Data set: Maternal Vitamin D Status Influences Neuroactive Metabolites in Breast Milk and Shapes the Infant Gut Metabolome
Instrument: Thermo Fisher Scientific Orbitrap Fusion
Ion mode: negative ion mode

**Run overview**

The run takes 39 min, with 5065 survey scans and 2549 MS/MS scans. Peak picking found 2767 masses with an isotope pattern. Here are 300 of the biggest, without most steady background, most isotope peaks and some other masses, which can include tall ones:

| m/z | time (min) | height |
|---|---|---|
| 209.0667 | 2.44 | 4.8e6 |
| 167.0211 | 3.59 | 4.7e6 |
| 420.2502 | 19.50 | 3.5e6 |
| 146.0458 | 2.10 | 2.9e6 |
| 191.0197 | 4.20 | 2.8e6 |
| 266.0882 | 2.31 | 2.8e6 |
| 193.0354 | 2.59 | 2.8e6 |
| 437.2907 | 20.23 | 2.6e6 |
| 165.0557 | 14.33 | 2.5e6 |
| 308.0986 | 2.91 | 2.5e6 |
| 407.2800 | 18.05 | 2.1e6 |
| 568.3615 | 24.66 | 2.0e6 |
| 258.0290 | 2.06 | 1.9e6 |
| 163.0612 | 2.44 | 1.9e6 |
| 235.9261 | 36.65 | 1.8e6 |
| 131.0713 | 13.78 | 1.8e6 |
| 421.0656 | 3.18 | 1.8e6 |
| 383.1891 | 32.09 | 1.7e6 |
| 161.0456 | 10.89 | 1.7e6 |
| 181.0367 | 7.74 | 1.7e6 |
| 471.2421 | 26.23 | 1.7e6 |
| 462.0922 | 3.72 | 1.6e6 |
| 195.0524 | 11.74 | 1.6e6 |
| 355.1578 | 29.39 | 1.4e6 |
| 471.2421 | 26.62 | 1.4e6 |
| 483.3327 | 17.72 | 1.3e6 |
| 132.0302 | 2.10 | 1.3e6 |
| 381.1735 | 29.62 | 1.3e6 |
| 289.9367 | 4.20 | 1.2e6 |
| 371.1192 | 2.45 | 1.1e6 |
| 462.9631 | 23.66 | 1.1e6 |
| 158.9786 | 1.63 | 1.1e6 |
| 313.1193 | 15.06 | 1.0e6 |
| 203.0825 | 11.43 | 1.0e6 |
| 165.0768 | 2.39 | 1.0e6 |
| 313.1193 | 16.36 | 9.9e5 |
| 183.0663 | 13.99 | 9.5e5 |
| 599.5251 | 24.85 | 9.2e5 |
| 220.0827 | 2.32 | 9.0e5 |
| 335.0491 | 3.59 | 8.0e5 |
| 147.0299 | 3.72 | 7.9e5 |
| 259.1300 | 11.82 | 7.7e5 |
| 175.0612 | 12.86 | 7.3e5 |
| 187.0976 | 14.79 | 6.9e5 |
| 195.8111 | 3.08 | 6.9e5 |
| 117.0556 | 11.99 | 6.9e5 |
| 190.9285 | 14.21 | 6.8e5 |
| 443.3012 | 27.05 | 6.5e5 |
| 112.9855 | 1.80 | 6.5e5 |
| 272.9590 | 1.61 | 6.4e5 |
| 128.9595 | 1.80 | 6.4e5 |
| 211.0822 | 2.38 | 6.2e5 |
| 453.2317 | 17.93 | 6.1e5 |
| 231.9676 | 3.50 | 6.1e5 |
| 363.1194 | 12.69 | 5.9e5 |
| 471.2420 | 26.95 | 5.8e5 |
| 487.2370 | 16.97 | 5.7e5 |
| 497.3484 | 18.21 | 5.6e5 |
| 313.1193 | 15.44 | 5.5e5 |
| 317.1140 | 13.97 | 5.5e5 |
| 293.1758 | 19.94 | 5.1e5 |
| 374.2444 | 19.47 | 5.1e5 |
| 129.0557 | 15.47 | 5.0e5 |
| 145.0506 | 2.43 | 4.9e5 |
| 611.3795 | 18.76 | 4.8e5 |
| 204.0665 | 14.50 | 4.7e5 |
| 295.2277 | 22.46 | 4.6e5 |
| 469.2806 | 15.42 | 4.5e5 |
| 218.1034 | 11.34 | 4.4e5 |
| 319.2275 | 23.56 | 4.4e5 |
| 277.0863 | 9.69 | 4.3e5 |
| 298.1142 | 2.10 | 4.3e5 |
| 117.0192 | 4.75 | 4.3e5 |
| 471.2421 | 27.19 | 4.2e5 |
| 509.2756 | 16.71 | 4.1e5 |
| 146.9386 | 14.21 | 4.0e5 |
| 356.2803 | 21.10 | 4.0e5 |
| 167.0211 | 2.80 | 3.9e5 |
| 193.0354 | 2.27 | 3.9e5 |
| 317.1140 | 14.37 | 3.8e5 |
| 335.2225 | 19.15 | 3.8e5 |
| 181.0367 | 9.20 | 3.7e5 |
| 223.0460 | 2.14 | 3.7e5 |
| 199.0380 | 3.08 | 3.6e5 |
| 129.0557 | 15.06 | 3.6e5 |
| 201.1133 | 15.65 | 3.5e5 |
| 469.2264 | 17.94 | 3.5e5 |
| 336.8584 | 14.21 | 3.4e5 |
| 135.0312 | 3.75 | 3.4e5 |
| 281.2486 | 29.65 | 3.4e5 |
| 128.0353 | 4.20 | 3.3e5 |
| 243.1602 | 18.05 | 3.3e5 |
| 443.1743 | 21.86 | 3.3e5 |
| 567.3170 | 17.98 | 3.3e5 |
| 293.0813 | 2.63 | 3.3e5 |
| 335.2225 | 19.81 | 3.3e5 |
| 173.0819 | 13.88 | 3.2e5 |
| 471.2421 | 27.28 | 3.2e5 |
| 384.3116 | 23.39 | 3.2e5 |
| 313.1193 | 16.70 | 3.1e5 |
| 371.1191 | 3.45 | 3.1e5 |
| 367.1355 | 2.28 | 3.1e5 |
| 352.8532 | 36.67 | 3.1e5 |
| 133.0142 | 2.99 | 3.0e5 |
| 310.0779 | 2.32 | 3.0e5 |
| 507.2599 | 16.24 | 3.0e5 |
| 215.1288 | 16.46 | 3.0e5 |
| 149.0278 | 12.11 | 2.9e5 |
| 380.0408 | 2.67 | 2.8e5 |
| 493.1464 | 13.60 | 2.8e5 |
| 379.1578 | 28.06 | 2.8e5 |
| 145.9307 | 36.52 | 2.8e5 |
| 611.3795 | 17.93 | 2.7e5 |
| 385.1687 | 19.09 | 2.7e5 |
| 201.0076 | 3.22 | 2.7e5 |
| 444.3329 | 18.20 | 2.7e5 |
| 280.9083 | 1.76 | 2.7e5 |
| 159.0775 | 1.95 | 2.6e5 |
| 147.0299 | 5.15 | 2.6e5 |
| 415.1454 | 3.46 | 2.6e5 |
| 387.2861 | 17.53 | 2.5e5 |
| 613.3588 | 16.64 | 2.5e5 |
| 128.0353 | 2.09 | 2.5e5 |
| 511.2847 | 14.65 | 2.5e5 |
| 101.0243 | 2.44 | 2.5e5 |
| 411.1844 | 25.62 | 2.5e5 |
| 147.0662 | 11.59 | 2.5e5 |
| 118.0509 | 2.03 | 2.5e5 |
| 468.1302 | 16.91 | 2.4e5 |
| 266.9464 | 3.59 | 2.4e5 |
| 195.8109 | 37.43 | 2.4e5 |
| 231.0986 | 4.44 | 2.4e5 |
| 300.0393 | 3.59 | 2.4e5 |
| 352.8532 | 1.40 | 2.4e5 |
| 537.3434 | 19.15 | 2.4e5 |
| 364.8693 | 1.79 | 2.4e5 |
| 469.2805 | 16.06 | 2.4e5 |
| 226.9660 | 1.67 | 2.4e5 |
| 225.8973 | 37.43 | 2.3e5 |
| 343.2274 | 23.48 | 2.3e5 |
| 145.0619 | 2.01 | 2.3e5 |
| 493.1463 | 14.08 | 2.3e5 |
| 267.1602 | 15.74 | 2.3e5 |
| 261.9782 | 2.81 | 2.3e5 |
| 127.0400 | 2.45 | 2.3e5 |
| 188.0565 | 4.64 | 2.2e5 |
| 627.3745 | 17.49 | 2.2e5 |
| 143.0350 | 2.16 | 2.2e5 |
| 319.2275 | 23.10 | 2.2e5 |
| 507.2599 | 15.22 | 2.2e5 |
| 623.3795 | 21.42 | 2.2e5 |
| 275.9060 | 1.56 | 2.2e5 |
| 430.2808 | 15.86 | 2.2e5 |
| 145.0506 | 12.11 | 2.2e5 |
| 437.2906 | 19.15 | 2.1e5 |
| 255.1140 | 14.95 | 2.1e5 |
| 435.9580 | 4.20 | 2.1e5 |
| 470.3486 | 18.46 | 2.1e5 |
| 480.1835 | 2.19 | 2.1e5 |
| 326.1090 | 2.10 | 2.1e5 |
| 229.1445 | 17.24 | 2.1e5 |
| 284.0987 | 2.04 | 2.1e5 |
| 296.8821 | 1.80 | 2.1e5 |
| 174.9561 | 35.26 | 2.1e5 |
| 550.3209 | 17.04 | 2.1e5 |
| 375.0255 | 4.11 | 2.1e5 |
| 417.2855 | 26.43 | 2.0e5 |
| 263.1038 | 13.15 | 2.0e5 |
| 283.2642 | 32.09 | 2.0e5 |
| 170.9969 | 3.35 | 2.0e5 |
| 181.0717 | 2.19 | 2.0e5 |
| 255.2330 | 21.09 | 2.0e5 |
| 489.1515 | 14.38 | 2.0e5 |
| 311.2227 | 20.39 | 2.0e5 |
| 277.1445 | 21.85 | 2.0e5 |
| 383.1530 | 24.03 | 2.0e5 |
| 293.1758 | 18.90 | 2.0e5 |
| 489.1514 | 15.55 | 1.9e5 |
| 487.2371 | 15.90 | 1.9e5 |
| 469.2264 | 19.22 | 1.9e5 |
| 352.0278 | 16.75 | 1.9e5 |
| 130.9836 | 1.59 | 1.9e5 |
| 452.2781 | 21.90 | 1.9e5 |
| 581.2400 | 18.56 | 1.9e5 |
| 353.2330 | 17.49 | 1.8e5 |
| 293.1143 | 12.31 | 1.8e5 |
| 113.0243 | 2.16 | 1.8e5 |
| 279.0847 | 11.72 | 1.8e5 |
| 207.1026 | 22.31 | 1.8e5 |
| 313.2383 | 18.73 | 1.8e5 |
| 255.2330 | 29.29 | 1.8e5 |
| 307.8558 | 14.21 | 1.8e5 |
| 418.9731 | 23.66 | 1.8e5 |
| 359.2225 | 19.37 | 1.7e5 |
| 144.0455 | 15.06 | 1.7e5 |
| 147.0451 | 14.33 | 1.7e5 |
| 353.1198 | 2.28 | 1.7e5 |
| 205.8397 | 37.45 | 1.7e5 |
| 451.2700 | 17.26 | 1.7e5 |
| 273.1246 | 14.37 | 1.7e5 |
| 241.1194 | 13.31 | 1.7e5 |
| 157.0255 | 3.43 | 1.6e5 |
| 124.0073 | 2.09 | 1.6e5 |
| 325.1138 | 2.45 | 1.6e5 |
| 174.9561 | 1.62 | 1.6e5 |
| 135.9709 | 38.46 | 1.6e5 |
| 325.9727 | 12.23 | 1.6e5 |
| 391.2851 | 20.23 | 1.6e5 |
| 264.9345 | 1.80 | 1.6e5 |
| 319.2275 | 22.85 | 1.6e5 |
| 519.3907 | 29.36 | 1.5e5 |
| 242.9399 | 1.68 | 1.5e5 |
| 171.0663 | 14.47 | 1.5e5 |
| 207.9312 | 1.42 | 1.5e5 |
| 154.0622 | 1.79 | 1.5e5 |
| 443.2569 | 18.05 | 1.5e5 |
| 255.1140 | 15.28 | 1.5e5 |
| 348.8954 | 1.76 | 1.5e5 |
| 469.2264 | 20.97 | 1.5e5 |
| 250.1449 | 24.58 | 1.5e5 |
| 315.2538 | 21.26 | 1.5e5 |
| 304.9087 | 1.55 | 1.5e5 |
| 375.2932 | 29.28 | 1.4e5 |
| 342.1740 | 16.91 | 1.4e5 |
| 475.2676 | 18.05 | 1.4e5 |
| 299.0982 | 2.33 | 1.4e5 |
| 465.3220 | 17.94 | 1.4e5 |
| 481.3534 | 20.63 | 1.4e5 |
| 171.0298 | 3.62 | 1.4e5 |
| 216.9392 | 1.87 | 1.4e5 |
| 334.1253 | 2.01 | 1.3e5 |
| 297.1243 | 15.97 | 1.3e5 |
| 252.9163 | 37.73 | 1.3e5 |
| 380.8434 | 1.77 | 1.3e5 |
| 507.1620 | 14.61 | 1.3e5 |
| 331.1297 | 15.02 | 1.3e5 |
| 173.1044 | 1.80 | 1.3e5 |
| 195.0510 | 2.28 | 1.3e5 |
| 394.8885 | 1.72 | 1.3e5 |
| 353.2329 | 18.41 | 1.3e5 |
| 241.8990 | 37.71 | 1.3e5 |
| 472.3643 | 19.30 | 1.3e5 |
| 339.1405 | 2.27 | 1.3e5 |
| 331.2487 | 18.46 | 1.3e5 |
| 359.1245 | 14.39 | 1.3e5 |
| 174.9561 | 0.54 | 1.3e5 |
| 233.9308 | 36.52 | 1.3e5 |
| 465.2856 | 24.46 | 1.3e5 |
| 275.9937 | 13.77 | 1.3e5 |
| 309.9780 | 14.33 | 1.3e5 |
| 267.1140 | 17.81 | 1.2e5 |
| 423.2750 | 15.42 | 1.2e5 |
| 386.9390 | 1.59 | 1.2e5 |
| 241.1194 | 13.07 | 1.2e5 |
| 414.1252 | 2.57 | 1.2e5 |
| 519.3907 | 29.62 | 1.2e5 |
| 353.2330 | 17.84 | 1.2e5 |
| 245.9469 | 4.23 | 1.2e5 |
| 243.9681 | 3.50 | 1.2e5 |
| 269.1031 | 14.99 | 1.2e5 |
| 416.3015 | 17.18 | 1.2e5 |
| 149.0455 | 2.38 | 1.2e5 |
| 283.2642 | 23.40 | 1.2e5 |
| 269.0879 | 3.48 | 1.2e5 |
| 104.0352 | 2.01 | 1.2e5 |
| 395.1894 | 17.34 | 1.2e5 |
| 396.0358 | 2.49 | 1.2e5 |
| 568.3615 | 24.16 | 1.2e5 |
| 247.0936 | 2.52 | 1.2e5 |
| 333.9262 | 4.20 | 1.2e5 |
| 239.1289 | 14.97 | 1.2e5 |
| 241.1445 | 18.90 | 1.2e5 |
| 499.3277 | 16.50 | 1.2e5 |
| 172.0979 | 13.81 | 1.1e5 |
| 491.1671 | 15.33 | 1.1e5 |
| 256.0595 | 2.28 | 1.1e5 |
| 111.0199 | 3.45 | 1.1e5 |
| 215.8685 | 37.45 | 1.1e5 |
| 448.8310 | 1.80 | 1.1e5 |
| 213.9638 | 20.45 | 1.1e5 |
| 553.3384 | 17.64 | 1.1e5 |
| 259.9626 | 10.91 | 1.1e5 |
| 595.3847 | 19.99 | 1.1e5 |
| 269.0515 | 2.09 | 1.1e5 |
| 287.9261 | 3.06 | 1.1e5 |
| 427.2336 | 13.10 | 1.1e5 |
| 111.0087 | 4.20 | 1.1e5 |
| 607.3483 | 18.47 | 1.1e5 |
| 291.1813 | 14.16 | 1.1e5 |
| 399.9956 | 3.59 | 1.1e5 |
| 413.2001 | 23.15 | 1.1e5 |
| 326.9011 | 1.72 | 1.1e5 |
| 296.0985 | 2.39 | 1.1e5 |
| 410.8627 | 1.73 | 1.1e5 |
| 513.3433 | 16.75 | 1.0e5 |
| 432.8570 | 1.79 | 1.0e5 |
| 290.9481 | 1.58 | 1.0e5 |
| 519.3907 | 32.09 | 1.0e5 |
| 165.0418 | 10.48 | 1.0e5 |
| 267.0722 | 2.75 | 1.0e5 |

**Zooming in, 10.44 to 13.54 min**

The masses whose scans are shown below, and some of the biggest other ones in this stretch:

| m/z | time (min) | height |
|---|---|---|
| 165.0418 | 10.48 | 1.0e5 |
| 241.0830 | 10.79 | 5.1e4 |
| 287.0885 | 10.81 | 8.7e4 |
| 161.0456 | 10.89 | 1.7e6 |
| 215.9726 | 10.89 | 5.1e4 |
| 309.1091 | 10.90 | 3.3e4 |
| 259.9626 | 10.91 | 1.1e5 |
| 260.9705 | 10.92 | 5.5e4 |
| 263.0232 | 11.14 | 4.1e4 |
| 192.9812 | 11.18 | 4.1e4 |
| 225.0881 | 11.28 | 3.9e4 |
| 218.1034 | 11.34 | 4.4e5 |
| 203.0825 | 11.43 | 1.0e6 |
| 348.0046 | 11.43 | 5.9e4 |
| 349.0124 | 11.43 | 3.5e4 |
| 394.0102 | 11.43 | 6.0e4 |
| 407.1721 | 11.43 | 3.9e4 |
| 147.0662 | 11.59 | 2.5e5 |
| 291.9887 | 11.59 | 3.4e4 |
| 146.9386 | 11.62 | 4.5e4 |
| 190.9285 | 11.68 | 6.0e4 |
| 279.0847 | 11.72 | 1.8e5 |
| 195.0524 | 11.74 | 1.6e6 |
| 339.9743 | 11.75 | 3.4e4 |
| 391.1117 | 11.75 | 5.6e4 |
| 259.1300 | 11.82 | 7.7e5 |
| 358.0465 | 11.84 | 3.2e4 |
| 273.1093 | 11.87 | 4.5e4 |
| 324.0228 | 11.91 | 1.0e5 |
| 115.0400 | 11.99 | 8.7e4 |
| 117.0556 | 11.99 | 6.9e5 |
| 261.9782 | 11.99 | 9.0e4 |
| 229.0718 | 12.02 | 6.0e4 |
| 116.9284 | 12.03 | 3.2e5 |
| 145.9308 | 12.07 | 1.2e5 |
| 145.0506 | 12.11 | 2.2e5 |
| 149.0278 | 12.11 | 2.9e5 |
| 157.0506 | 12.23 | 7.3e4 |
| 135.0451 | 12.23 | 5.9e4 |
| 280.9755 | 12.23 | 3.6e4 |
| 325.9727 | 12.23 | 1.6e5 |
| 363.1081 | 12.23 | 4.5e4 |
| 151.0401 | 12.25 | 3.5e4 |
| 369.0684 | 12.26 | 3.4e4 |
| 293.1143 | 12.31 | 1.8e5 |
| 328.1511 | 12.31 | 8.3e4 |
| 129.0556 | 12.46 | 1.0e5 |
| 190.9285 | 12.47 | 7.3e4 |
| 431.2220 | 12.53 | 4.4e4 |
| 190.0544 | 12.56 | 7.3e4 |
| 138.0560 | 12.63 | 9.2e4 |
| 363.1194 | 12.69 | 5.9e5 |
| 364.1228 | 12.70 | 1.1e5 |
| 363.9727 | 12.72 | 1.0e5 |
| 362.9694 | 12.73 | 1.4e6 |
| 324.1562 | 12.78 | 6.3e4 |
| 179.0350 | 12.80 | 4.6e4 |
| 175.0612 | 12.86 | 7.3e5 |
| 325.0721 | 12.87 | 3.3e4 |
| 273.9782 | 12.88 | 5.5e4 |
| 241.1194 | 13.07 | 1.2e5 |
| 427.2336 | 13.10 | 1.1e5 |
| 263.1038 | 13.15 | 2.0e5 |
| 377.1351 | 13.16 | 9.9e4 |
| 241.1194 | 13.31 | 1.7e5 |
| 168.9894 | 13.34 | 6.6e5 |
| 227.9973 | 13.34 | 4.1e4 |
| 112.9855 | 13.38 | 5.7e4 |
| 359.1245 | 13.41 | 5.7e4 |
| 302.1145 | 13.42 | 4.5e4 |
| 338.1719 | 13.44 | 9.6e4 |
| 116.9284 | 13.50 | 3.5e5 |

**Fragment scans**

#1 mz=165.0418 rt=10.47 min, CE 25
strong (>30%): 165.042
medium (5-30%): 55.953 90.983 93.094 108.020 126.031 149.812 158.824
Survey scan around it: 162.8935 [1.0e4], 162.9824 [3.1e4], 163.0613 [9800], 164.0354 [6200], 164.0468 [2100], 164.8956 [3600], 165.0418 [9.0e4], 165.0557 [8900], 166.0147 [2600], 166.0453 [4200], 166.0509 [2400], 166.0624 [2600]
The ion is C6H5N4O2-.
Assigned peaks:
- m/z 108.020 C4H2N3O- loss of C2H3NO
- m/z 126.031 C4H4N3O2- loss of C2HN
- m/z 165.042 C6H5N4O2- (precursor)

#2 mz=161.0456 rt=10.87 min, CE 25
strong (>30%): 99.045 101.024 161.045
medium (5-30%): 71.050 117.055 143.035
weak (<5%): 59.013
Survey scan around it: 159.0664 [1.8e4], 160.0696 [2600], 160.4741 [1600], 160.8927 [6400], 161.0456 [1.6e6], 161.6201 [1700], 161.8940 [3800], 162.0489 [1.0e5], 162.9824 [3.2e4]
The ion is C6H9O5-.
Assigned peaks:
- m/z 59.013 C2H3O2- loss of C4H6O3
- m/z 71.050 C4H7O- loss of C2H2O4
- m/z 99.045 C5H7O2- loss of CH2O3
- m/z 101.024 C4H5O3- loss of C2H4O2
- m/z 117.055 C5H9O3- loss of CO2
- m/z 143.035 C6H7O4- loss of H2O
- m/z 161.045 C6H9O5- (precursor)

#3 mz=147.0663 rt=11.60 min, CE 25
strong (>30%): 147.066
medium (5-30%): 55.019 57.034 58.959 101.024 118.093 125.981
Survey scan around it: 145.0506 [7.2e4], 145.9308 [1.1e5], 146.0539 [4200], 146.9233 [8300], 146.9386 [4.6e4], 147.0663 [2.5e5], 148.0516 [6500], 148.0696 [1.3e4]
Likely formula C6H12O4 ([M-H]-, ion C6H11O4-).
Assigned peaks:
- m/z 55.019 C3H3O- loss of C3H8O3
- m/z 57.034 C3H5O- loss of C3H6O3
- m/z 101.024 C4H5O3- loss of C2H6O
- m/z 147.066 C6H11O4- (precursor)
Structure candidates for C6H12O4 [M-H]-, most likely first:
- Kethoxal, CCOC(C)C(=O)C(O)O: 44%
- 2-ethyl-2,3-dihydroxybutanoic acid, CCC(O)(C(=O)O)C(C)O: 6%
- Mevalonate, CC(O)(CCO)CC(=O)O: 5%
- something else: 45%

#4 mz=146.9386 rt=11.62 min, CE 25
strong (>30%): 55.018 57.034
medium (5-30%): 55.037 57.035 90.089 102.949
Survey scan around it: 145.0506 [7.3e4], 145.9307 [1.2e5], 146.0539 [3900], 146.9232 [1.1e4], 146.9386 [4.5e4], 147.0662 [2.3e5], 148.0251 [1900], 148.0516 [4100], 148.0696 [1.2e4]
Unassigned. The spectrum may be mixed.

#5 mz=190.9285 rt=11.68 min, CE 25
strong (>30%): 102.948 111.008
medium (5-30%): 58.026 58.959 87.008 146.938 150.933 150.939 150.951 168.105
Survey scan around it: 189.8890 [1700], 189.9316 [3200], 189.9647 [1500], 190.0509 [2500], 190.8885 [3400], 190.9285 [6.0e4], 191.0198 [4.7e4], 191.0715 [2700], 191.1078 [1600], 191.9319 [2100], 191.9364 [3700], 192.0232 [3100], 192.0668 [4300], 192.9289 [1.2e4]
Likely inorganic or metal-containing ion.

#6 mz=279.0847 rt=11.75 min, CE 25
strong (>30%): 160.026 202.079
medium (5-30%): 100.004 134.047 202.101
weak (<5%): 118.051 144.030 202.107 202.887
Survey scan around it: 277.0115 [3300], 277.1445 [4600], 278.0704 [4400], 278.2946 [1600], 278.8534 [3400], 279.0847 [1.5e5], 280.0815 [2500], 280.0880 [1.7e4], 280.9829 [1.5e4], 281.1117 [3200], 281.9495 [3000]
No confident match or formula.

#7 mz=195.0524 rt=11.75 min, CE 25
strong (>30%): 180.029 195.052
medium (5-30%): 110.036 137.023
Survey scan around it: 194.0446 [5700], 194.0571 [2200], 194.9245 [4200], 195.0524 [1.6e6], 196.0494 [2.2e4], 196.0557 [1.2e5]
[M-H]- of 1,7-dimethyluric acid (C7H8N4O3); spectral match. Cn1c(=O)[nH]c2[nH]c(=O)n(C)c2c1=O.
Assigned peaks:
- m/z 110.036 C4H4N3O- loss of C3H3NO2
- m/z 137.023 C5H3N3O2-•
- m/z 180.029 C6H4N4O3-•
- m/z 195.052 C7H7N4O3- (precursor)

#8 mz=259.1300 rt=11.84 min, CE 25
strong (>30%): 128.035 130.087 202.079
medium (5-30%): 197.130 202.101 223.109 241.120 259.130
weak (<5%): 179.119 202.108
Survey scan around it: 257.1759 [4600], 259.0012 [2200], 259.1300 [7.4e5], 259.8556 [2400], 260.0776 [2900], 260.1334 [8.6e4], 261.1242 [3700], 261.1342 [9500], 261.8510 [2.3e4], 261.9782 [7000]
The ion is C11H19N2O5-.
Assigned peaks:
- m/z 128.035 C5H6NO3- loss of C6H13NO2
- m/z 130.087 C6H12NO2- loss of C5H7NO3
- m/z 197.130 C10H17N2O2- loss of CH2O3
- m/z 223.109 C11H15N2O3- loss of 2 H2O
- m/z 259.130 C11H19N2O5- (precursor)

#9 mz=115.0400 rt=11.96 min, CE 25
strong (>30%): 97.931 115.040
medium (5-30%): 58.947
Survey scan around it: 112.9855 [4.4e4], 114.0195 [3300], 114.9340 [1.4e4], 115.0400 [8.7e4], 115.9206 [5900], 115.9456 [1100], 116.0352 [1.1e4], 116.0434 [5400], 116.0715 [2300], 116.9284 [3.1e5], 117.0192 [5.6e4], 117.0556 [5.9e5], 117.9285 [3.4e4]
The ion is C5H7O3-. This scan alone may not settle the call.

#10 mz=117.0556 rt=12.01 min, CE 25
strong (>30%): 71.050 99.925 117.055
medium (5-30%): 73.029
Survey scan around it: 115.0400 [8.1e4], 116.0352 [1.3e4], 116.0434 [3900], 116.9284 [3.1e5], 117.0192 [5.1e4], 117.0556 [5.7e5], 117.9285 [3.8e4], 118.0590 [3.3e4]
The ion is C5H9O3-.
Assigned peaks:
- m/z 71.050 C4H7O- loss of CH2O2
- m/z 73.029 C3H5O2- loss of C2H4O
- m/z 117.055 C5H9O3- (precursor)

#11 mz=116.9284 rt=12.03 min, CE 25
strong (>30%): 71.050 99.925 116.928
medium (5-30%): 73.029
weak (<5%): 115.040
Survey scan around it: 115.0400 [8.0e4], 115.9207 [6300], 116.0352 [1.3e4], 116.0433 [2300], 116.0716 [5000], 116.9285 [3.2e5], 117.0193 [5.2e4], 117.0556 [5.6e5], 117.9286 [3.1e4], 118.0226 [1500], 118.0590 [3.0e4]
Unknown. The spectrum may be mixed.

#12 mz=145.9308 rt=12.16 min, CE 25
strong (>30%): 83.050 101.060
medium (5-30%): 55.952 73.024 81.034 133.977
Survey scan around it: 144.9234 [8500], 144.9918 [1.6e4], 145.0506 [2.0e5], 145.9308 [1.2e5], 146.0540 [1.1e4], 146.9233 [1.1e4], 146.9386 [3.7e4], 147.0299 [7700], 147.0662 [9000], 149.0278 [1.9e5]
Unknown.

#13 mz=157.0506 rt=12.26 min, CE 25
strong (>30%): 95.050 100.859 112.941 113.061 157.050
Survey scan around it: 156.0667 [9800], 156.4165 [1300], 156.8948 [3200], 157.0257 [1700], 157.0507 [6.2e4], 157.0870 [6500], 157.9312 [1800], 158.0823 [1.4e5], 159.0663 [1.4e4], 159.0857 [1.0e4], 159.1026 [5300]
Likely formula C7H10O4 ([M-H]-, ion C7H9O4-).
Assigned peaks:
- m/z 95.050 C6H7O- loss of CH2O3
- m/z 113.061 C6H9O2- loss of CO2
- m/z 157.050 C7H9O4- (precursor)

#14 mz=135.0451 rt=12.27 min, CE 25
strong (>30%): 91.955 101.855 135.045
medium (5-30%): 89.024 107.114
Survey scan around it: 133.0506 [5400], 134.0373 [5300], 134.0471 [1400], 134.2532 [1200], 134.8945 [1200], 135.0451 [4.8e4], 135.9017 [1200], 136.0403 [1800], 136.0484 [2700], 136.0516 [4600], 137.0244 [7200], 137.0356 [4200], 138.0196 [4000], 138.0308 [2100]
Best ion formula, uncertain: C8H7O2-.

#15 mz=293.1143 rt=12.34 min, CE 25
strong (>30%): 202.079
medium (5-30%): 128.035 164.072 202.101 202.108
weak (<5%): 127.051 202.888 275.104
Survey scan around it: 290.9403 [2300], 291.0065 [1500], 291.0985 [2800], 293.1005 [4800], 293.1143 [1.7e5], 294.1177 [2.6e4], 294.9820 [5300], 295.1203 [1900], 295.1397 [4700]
The ion is C14H17N2O5-. Much of the strong signal is not assigned to this ion.

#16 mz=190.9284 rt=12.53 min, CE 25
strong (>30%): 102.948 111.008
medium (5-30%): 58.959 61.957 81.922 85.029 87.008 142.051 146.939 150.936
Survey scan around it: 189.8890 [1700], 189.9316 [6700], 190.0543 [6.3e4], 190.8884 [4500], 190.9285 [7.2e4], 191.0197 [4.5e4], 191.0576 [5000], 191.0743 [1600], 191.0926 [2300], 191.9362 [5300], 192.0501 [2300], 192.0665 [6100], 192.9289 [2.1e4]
Likely inorganic or metal-containing ion.

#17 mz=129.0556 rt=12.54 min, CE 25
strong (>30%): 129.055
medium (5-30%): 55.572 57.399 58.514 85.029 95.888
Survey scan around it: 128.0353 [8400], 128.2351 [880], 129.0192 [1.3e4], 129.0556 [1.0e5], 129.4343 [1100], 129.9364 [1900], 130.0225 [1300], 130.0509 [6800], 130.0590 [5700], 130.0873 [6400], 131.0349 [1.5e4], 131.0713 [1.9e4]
The ion is C6H9O3-. This scan alone may not settle the call.

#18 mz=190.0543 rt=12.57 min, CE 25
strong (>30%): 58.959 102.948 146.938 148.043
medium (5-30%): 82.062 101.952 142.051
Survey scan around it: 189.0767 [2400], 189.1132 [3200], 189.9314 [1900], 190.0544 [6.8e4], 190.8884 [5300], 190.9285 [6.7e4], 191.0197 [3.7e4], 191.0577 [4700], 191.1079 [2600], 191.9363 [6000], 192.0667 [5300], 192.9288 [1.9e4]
N-acetyl-dl-methionine, CSCCC(NC(C)=O)C(=O)O; C7H13NO3S, [M-H]-. No standard was run. Much of the strong signal is not assigned to this ion.

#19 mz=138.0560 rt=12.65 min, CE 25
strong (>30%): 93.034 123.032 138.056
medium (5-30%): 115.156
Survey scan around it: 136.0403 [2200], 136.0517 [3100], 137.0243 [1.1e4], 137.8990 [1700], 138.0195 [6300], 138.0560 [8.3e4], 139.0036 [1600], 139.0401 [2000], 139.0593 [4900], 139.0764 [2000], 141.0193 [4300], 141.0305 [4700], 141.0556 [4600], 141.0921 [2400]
Likely formula C7H9NO2 ([M-H]-, ion C7H8NO2-).
Assigned peaks:
- m/z 93.034 C6H5O- loss of CH3NO
- m/z 123.032 C6H5NO2-•
- m/z 138.056 C7H8NO2- (precursor)

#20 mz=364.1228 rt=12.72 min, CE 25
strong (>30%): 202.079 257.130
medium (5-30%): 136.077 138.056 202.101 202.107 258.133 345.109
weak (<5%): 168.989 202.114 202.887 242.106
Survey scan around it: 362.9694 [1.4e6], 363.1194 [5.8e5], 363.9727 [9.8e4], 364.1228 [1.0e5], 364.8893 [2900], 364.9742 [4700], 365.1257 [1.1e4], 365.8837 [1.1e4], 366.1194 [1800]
Ranked ion formulas (unconfirmed): C17H20FN3O3P-, score 0.51. The first would be C17H21FN3O3P as [M-H]-. The spectrum may be mixed.

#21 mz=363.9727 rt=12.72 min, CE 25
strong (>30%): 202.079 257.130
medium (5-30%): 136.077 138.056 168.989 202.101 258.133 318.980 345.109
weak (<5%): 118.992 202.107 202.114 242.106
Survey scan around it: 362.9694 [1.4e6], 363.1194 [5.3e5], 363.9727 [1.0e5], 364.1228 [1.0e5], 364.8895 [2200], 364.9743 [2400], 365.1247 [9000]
Unknown. The spectrum may be mixed.

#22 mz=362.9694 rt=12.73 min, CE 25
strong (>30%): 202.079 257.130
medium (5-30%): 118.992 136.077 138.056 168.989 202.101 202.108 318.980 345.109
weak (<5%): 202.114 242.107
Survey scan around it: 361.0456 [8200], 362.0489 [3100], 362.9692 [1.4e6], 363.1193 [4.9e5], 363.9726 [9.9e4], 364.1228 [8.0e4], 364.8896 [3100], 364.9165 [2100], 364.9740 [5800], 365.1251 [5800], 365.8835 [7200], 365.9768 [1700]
Neutral losses: CO2 to 318.980.

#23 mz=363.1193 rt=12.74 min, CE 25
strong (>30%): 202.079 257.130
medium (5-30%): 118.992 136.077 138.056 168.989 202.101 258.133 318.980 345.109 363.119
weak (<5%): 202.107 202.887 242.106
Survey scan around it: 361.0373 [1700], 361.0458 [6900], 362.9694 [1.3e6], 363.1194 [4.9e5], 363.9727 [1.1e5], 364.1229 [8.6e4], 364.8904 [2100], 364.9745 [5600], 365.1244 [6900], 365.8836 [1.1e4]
Unassigned. The spectrum may be mixed.

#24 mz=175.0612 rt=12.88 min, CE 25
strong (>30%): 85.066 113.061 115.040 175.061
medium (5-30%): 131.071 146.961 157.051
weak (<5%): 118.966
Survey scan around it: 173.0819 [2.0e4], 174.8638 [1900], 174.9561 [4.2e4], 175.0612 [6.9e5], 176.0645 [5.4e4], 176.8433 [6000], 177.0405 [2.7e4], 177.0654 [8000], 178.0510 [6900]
C7H12O5, seen as [M-H]-. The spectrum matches 2-Isopropylmalic acid, CC(C)C(O)(CC(=O)O)C(=O)O (MSI level 2).
Assigned peaks:
- m/z 85.066 C5H9O- loss of C2H2O4
- m/z 113.061 C6H9O2- loss of CH2O3
- m/z 115.040 C5H7O3- (*C(O)(C(=O)O)C(C)C)
- m/z 131.071 C6H11O3- loss of CO2
- m/z 157.051 C7H9O4- loss of H2O
- m/z 175.061 C7H11O5- (precursor)

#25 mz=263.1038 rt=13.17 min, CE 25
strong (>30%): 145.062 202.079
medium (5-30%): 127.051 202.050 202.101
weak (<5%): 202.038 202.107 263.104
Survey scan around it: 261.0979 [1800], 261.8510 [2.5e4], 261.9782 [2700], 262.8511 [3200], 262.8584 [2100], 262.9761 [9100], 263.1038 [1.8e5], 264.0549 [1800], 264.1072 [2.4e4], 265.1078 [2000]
The ion is C13H15N2O4-. Much of the strong signal is not assigned to this ion.

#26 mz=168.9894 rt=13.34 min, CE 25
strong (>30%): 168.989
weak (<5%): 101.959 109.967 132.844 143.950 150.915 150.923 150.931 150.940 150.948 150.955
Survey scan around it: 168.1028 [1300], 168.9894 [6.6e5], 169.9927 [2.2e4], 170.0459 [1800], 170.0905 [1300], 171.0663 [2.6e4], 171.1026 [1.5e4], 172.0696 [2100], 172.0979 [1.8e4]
Likely inorganic or metal-containing ion.

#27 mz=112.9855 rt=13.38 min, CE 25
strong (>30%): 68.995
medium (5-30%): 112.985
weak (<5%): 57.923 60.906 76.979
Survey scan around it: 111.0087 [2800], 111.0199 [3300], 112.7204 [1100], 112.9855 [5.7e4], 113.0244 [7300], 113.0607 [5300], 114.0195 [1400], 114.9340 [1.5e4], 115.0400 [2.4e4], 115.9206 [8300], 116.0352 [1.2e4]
Tentatively Trifluoroacetic acid, O=C(O)C(F)(F)F (C2HF3O2, [M-H]-).
Assigned peaks:
- m/z 68.995 CF3- loss of CO2
- m/z 112.985 C2F3O2- (precursor)
Structure candidates for C2HF3O2 [M-H]-, most likely first:
- Trifluoroacetic acid, O=C(O)C(F)(F)F: 60%
- 2,2-difluoro-2-hydroxyacetyl fluoride, O=C(F)C(O)(F)F: 8%
- 3,3,4-trifluorodioxetane, FC1OOC1(F)F: 4%
- something else: 28%

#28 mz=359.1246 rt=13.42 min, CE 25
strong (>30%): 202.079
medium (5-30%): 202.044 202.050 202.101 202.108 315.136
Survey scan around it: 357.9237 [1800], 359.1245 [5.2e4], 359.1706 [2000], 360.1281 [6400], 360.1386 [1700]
Ranked ion formulas (unconfirmed): C18H19N2O6-, score 0.71. The first would be C18H20N2O6 as [M-H]-.

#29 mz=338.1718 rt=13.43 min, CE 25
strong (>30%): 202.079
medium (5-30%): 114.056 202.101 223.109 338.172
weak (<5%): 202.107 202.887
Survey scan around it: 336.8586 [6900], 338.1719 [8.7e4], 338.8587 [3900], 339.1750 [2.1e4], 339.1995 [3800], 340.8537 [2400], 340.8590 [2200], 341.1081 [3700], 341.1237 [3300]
Ranked ion formulas (unconfirmed): C16H24N3O5-, score 0.36.

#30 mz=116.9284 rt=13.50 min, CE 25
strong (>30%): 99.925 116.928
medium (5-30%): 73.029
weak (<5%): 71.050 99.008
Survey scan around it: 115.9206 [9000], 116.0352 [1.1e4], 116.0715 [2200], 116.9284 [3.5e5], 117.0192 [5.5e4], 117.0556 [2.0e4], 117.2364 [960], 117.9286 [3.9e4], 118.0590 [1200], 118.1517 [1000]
Not annotated.

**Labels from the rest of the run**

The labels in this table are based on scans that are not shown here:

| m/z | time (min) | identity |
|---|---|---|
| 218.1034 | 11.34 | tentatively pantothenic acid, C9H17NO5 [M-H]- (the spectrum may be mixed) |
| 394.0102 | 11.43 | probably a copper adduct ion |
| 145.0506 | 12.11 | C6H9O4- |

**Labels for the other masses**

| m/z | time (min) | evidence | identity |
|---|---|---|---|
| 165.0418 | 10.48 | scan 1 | C6H5N4O2- |
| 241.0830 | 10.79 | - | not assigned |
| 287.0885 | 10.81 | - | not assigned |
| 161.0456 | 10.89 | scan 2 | C6H9O5- |
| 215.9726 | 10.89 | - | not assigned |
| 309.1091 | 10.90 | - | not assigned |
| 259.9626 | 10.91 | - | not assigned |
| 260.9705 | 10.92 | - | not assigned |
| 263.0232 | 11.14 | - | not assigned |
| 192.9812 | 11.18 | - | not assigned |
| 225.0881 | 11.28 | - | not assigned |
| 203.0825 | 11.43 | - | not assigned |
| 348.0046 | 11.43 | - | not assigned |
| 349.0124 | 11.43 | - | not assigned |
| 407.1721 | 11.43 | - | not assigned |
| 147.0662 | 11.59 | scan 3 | probably C6H12O4 [M-H]- |
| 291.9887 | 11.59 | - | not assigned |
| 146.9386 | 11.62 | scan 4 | not assigned |
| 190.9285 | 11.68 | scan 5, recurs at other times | probably an inorganic or metal-containing ion (perhaps background, or a peak's tail) |
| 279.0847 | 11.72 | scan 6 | not assigned |
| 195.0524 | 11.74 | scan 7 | putatively 1,7-dimethyluric acid, C7H8N4O3 [M-H]- |
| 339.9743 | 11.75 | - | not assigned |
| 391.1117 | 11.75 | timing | probably [2M-H]- of the molecule that gives 195.0524 (putatively 1,7-dimethyluric acid) |
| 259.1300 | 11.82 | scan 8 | C11H19N2O5- |
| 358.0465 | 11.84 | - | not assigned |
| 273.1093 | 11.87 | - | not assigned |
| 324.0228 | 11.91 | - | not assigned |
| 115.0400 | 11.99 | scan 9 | probably C5H7O3- |
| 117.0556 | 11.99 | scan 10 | C5H9O3- |
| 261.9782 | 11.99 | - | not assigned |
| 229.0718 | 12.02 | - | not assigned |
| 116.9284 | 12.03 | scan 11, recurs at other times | not assigned (perhaps background, or a peak's tail) |
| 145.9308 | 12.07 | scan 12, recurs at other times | not assigned (perhaps background, or a peak's tail) |
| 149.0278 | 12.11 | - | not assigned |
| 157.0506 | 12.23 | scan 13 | probably C7H10O4 [M-H]- |
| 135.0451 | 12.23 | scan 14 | tentatively C8H7O2- |
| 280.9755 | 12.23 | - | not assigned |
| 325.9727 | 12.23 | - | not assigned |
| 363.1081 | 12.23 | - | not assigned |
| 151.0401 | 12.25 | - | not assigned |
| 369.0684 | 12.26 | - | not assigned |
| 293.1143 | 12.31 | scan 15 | probably C14H17N2O5- (the spectrum may be mixed) |
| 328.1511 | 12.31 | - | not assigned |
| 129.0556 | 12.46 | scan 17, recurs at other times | probably C6H9O3- (perhaps background, or a peak's tail) |
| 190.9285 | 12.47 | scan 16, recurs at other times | probably an inorganic or metal-containing ion (perhaps background, or a peak's tail) |
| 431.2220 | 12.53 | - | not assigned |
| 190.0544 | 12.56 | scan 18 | likely N-acetyl-dl-methionine, C7H13NO3S [M-H]- (the spectrum may be mixed) |
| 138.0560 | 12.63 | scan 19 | probably C7H9NO2 [M-H]- |
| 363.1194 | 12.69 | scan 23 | not assigned |
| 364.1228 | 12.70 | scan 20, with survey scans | probably an isotope peak of 363.1194 |
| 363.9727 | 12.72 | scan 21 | not assigned |
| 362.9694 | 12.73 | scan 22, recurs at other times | not assigned (perhaps background, or a peak's tail) |
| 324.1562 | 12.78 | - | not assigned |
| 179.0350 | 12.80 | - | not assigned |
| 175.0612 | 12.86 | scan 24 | putatively 2-Isopropylmalic acid, C7H12O5 [M-H]- |
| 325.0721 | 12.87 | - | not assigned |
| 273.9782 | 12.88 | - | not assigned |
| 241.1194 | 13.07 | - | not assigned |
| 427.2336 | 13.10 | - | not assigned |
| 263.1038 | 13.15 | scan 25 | probably C13H15N2O4- (the spectrum may be mixed) |
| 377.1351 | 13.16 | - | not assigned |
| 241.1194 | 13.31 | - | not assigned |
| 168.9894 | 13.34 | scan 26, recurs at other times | probably an inorganic or metal-containing ion (perhaps background, or a peak's tail) |
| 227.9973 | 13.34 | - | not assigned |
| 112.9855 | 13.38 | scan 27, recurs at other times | tentatively Trifluoroacetic acid, C2HF3O2 [M-H]-, usually a lab contaminant (perhaps background, or a peak's tail) |
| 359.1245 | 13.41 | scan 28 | not assigned |
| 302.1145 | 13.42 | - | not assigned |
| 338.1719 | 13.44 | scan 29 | not assigned |
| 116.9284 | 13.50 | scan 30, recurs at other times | not assigned (perhaps background, or a peak's tail) |

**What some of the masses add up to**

- At 11.74 min, 2 masses probably come from one molecule, putatively 1,7-dimethyluric acid (C7H8N4O3): 195.0524 [M-H]- and 391.1117 [2M-H]-.